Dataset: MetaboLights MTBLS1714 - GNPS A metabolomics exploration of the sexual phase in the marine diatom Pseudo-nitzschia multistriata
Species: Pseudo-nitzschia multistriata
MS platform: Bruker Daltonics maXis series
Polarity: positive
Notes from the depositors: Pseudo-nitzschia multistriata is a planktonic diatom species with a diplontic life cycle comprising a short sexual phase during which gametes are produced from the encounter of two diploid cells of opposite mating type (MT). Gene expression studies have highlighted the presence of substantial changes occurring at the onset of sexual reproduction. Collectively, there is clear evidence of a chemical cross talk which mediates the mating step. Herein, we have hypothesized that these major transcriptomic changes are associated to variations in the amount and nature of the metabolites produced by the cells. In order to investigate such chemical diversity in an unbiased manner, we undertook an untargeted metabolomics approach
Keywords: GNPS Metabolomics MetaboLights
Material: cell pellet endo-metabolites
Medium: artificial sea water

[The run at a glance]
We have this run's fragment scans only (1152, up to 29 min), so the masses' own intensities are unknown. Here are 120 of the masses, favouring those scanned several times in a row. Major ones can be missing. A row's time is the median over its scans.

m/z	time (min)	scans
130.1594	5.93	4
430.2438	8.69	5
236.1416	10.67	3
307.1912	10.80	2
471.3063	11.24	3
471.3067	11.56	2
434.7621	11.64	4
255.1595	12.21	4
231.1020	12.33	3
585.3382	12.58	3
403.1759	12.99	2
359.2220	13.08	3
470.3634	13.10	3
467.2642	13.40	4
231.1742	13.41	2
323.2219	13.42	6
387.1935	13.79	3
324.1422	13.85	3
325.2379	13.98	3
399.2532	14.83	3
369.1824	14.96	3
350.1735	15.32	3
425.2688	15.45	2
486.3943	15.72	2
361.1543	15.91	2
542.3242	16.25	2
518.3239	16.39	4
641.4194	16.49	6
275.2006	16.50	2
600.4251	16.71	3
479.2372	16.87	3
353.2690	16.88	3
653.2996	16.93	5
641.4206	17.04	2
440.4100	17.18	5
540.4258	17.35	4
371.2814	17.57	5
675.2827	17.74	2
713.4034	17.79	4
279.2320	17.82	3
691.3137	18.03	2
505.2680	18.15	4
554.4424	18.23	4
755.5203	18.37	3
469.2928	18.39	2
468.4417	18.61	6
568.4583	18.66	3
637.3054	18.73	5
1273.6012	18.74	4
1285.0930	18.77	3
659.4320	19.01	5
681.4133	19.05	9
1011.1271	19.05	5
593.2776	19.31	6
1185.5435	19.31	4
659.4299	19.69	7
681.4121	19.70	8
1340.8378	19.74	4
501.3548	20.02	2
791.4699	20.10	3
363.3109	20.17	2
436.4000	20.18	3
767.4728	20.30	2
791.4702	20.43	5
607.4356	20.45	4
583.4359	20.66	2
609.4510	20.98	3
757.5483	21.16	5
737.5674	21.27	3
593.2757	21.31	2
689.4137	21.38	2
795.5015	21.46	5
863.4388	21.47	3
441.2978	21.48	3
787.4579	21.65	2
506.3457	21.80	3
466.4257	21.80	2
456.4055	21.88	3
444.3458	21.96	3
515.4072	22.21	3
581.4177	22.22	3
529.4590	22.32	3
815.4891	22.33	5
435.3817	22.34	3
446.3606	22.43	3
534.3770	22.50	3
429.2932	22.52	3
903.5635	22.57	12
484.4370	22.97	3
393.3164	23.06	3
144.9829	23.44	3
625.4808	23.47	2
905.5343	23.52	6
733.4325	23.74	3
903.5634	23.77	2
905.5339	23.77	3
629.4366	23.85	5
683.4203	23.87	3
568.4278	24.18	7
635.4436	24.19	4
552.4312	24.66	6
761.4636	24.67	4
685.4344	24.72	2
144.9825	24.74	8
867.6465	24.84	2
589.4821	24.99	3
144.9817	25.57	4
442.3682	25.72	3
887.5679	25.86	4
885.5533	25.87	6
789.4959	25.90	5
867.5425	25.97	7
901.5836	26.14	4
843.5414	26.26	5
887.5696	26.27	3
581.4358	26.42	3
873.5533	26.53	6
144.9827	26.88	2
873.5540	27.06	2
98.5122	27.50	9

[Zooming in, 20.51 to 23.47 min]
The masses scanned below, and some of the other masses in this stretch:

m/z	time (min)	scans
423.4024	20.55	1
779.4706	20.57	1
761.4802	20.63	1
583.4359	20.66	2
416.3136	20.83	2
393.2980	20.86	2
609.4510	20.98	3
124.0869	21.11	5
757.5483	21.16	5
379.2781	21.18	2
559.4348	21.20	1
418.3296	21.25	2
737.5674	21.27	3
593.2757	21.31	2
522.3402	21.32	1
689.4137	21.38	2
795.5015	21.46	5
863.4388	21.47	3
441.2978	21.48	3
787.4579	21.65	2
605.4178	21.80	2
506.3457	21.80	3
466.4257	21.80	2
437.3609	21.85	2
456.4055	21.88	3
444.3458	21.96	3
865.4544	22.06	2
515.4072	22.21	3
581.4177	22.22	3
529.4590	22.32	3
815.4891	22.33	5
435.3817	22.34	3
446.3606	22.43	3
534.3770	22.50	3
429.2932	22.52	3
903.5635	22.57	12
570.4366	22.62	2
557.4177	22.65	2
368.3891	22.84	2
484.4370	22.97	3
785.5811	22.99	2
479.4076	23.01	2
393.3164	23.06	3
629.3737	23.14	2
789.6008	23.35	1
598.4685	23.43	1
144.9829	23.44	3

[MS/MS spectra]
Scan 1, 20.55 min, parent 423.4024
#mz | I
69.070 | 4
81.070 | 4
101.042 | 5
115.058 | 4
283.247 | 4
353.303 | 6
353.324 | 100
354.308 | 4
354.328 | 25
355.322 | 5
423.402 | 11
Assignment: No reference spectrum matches. Ranked ion formulas (unconfirmed): C28H55S+ 0.46.

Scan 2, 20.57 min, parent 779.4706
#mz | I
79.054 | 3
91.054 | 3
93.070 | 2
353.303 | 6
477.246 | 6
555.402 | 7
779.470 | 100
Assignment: Tentative composition C44H68NaO10+.
Peaks:
m/z 79.054 C6H7+
m/z 91.054 C7H7+
m/z 93.070 C7H9+
m/z 353.303 C20H42NaO3+
m/z 477.246 C24H38NaO8+
m/z 555.402 C33H56NaO5+
m/z 779.470 C44H68NaO10+ precursor

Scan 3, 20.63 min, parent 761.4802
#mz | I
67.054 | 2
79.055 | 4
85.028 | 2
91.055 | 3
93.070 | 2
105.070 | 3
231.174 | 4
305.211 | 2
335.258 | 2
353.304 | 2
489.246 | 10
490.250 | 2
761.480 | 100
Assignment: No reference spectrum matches. No confident formula. Low-mass fragments fit 105.070 C8H9+, 93.070 C7H9+, 91.055 C7H7+, 85.028 C4H5O2+, 79.055 C6H7+, 67.054 C5H7+. Possible markers: 91.055 (benzyl or tropylium).

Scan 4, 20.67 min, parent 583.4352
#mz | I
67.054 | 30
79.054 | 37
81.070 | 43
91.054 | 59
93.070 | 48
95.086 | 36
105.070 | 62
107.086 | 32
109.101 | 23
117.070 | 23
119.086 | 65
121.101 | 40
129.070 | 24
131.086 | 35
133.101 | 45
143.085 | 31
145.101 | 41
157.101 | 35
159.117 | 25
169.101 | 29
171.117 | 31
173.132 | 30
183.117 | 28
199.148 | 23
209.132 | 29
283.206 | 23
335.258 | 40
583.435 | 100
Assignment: Tentative composition C37H59O5+. A better scan would help confirm this.
Peaks:
m/z 67.054 C5H7+
m/z 79.054 C6H7+
m/z 81.070 C6H9+
m/z 91.054 C7H7+
m/z 93.070 C7H9+
m/z 95.086 C7H11+
m/z 105.070 C8H9+
m/z 107.086 C8H11+
m/z 109.101 C8H13+
m/z 117.070 C9H9+
m/z 119.086 C9H11+
m/z 121.101 C9H13+
m/z 129.070 C10H9+
m/z 131.086 C10H11+
m/z 133.101 C10H13+
m/z 143.085 C11H11+
m/z 145.101 C11H13+
m/z 157.101 C12H13+
m/z 159.117 C12H15+
m/z 169.101 C13H13+
m/z 171.117 C13H15+
m/z 173.132 C13H17+
m/z 183.117 C14H15+
m/z 199.148 C15H19+
m/z 209.132 C16H17+
m/z 283.206 C20H27O+
m/z 335.258 C21H35O3+
m/z 583.435 C37H59O5+ precursor

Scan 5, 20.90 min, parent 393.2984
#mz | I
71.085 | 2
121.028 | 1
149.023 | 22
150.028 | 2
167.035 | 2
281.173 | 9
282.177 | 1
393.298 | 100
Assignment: The ion is C22H42NaO4+.

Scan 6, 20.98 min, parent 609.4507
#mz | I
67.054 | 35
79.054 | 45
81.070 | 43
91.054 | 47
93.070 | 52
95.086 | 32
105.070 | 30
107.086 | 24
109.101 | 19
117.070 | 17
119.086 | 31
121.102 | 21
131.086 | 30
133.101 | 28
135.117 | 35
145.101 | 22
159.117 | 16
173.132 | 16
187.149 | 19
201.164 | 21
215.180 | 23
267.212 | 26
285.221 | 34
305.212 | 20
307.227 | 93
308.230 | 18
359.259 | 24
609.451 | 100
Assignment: Tentative composition C39H61O5+.
Peaks:
m/z 67.054 C5H7+
m/z 79.054 C6H7+
m/z 81.070 C6H9+
m/z 91.054 C7H7+
m/z 93.070 C7H9+
m/z 95.086 C7H11+
m/z 105.070 C8H9+
m/z 107.086 C8H11+
m/z 109.101 C8H13+
m/z 117.070 C9H9+
m/z 119.086 C9H11+
m/z 121.102 C9H13+
m/z 131.086 C10H11+
m/z 133.101 C10H13+
m/z 135.117 C10H15+
m/z 145.101 C11H13+
m/z 159.117 C12H15+
m/z 173.132 C13H17+
m/z 187.149 C14H19+
m/z 201.164 C15H21+
m/z 215.180 C16H23+
m/z 267.212 C20H27+
m/z 285.221 C20H29O+
m/z 305.212 C19H29O3+
m/z 307.227 C19H31O3+
m/z 359.259 C23H35O3+
m/z 609.451 C39H61O5+ precursor

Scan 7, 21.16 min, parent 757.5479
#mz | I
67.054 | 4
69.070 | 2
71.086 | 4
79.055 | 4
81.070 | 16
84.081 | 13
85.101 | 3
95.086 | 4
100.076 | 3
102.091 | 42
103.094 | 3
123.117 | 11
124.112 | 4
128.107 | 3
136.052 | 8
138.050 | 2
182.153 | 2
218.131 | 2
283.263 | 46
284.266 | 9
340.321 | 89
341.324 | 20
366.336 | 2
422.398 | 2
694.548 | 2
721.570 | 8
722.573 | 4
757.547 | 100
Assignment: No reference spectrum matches. No confident formula. Low-mass fragments fit 123.117 C9H15+, 84.081 C5H10N+, 81.070 C6H9+.

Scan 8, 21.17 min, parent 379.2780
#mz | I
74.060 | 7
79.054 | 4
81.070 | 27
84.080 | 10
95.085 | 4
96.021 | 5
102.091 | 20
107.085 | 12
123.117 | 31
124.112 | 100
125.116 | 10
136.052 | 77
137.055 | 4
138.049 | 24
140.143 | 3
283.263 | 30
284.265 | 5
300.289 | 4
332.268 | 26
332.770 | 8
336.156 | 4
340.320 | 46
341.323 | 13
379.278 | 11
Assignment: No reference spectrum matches. No confident formula. Low-mass fragments fit 124.112 C8H14N+, 123.117 C9H15+, 107.085 C8H11+, 84.080 C5H10N+, 81.070 C6H9+, 74.060 C3H8NO+.

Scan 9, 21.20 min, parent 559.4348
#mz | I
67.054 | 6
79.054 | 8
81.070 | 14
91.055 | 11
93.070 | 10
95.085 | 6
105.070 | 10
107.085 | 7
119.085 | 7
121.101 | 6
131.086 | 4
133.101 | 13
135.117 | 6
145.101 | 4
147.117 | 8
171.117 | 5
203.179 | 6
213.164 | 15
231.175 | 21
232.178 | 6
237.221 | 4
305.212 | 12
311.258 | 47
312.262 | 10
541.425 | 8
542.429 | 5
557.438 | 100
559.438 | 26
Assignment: Tentative composition C35H59O5+.
Peaks:
m/z 67.054 C5H7+
m/z 79.054 C6H7+
m/z 81.070 C6H9+
m/z 91.055 C7H7+
m/z 93.070 C7H9+
m/z 95.085 C7H11+
m/z 105.070 C8H9+
m/z 107.085 C8H11+
m/z 119.085 C9H11+
m/z 121.101 C9H13+
m/z 131.086 C10H11+
m/z 133.101 C10H13+
m/z 135.117 C10H15+
m/z 145.101 C11H13+
m/z 147.117 C11H15+
m/z 171.117 C13H15+
m/z 203.179 C15H23+
m/z 213.164 C16H21+
m/z 231.175 C16H23O+
m/z 237.221 C16H29O+
m/z 305.212 C19H29O3+
m/z 311.258 C19H35O3+
m/z 541.425 C35H57O4+ (loss of H2O)
m/z 559.438 C35H59O5+ precursor

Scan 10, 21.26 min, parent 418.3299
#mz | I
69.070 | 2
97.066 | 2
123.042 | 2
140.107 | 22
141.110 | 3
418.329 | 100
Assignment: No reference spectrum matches. Ranked ion formulas (unconfirmed): C26H44NO3+ 0.22. Low-mass fragments fit 140.107 C8H14NO+, 97.066 C6H9O+, 69.070 C5H9+.

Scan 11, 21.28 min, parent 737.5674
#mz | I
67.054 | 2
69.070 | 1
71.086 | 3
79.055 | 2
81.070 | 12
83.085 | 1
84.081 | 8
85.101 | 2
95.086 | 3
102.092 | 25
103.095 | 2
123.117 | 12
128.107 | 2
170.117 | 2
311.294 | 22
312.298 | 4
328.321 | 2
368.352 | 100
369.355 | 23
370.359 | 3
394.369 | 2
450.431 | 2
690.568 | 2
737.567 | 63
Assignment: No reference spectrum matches. Ranked ion formulas (unconfirmed): C42H77N2O8+ 0.21. Low-mass fragments fit 123.117 C9H15+, 102.092 C5H12NO+, 84.081 C5H10N+, 81.070 C6H9+.

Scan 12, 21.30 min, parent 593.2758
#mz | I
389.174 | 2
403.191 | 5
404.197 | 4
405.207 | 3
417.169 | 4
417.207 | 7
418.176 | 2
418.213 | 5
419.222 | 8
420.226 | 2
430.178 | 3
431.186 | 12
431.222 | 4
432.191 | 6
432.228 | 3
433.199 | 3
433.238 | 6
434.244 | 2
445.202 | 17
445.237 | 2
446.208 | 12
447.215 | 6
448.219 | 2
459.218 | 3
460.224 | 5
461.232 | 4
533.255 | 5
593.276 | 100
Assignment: Ion C35H37N4O5+, likely [M+H]+ of C35H36N4O5; structure open.
Peaks:
m/z 404.197 C24H26N3O3+
m/z 417.169 C26H25O5+
m/z 418.176 C24H24N3O4+
m/z 418.213 C25H28N3O3+
m/z 430.178 C25H24N3O4+
m/z 432.191 C25H26N3O4+
m/z 432.228 C26H30N3O3+
m/z 433.199 C25H27N3O4+•
m/z 446.208 C26H28N3O4+
m/z 447.215 C26H29N3O4+•
m/z 460.224 C27H30N3O4+
m/z 533.255 C33H33N4O3+ (loss of C2H4O2)
m/z 593.276 C35H37N4O5+ precursor

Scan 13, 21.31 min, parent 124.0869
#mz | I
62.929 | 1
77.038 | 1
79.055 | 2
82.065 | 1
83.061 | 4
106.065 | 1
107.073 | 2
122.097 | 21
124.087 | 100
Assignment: Tentative composition C6H10N3+.

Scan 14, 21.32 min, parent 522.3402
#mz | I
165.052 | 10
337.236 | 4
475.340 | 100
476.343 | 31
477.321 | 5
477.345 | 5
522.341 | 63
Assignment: Tentative composition C27H49NNaO7+.

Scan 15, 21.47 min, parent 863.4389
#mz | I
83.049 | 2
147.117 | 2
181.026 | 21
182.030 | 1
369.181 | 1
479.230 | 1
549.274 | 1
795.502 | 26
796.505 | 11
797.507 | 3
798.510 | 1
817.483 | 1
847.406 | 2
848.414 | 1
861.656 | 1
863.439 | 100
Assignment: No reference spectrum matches. No confident formula. Low-mass fragments fit 147.117 C11H15+, 83.049 C5H7O+.

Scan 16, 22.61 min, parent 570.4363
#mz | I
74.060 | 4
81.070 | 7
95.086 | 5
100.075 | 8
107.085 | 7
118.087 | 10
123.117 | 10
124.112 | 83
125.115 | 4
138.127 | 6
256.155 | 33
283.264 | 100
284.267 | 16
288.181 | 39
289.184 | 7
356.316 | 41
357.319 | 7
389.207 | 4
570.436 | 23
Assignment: Tentative composition C32H60NO7+.
Peaks:
m/z 81.070 C6H9+
m/z 95.086 C7H11+
m/z 100.075 C5H10NO+
m/z 107.085 C8H11+
m/z 118.087 C5H12NO2+
m/z 123.117 C9H15+
m/z 124.112 C8H14N+
m/z 138.127 C9H16N+
m/z 256.155 C13H22NO4+
m/z 283.264 C18H35O2+
m/z 288.181 C14H26NO5+
m/z 356.316 C21H42NO3+
m/z 570.436 C32H60NO7+ precursor

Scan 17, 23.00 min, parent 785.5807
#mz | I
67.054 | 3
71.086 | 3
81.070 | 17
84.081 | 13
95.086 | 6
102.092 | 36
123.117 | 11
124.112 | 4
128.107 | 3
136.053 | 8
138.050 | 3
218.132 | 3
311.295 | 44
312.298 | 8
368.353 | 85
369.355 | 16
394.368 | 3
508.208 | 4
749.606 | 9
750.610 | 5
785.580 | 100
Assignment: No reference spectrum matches. No confident formula. Mass differences fit HCl to 749.606. Low-mass fragments fit 123.117 C9H15+, 102.092 C5H12NO+, 95.086 C7H11+, 84.081 C5H10N+, 81.070 C6H9+. Possible markers: 84.081 (lysine or pipecolate immonium).

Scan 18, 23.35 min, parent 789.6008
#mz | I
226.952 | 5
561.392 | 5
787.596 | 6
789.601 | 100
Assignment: Tentative composition C49H82NaO6+.

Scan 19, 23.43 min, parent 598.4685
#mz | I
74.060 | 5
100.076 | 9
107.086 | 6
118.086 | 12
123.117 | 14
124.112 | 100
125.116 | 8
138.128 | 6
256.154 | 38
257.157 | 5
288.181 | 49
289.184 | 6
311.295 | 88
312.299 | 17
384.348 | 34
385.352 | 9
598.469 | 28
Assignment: Tentative composition C34H64NO7+.
Peaks:
m/z 74.060 C3H8NO+
m/z 100.076 C5H10NO+
m/z 107.086 C8H11+
m/z 118.086 C5H12NO2+
m/z 123.117 C9H15+
m/z 124.112 C8H14N+
m/z 138.128 C9H16N+
m/z 256.154 C13H22NO4+
m/z 288.181 C14H26NO5+
m/z 311.295 C20H39O2+
m/z 384.348 C23H46NO3+
m/z 598.469 C34H64NO7+ precursor

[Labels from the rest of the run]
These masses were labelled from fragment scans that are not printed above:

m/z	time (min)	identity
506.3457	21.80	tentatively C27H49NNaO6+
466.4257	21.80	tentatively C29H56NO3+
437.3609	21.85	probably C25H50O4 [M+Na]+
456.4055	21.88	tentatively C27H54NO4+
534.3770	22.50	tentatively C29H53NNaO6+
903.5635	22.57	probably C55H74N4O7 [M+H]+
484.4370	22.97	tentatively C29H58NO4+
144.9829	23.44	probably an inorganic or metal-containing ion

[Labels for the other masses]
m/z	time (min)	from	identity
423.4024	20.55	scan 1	unknown
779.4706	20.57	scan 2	tentatively C44H68NaO10+
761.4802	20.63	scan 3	unknown
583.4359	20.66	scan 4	tentatively C37H59O5+
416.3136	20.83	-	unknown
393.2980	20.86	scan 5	probably C22H42NaO4+
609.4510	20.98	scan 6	tentatively C39H61O5+
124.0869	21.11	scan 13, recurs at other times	tentatively C6H10N3+ (perhaps background, or a peak's tail)
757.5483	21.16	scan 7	unknown
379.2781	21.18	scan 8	unknown
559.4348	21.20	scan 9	tentatively C35H59O5+
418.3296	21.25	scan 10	unknown
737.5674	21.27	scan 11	unknown
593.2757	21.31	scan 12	probably C35H36N4O5 [M+H]+
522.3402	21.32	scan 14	tentatively C27H49NNaO7+
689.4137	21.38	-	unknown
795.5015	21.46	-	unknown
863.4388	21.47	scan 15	unknown
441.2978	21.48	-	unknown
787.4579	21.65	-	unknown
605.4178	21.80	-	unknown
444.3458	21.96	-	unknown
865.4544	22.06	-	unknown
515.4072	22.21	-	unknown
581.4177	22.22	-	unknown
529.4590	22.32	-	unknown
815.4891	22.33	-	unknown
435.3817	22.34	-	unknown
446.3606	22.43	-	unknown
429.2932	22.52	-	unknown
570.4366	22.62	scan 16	tentatively C32H60NO7+
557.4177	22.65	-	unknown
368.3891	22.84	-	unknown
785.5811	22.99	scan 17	unknown
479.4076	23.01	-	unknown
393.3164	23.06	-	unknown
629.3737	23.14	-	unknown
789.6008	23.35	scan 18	tentatively C49H82NaO6+
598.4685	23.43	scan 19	tentatively C34H64NO7+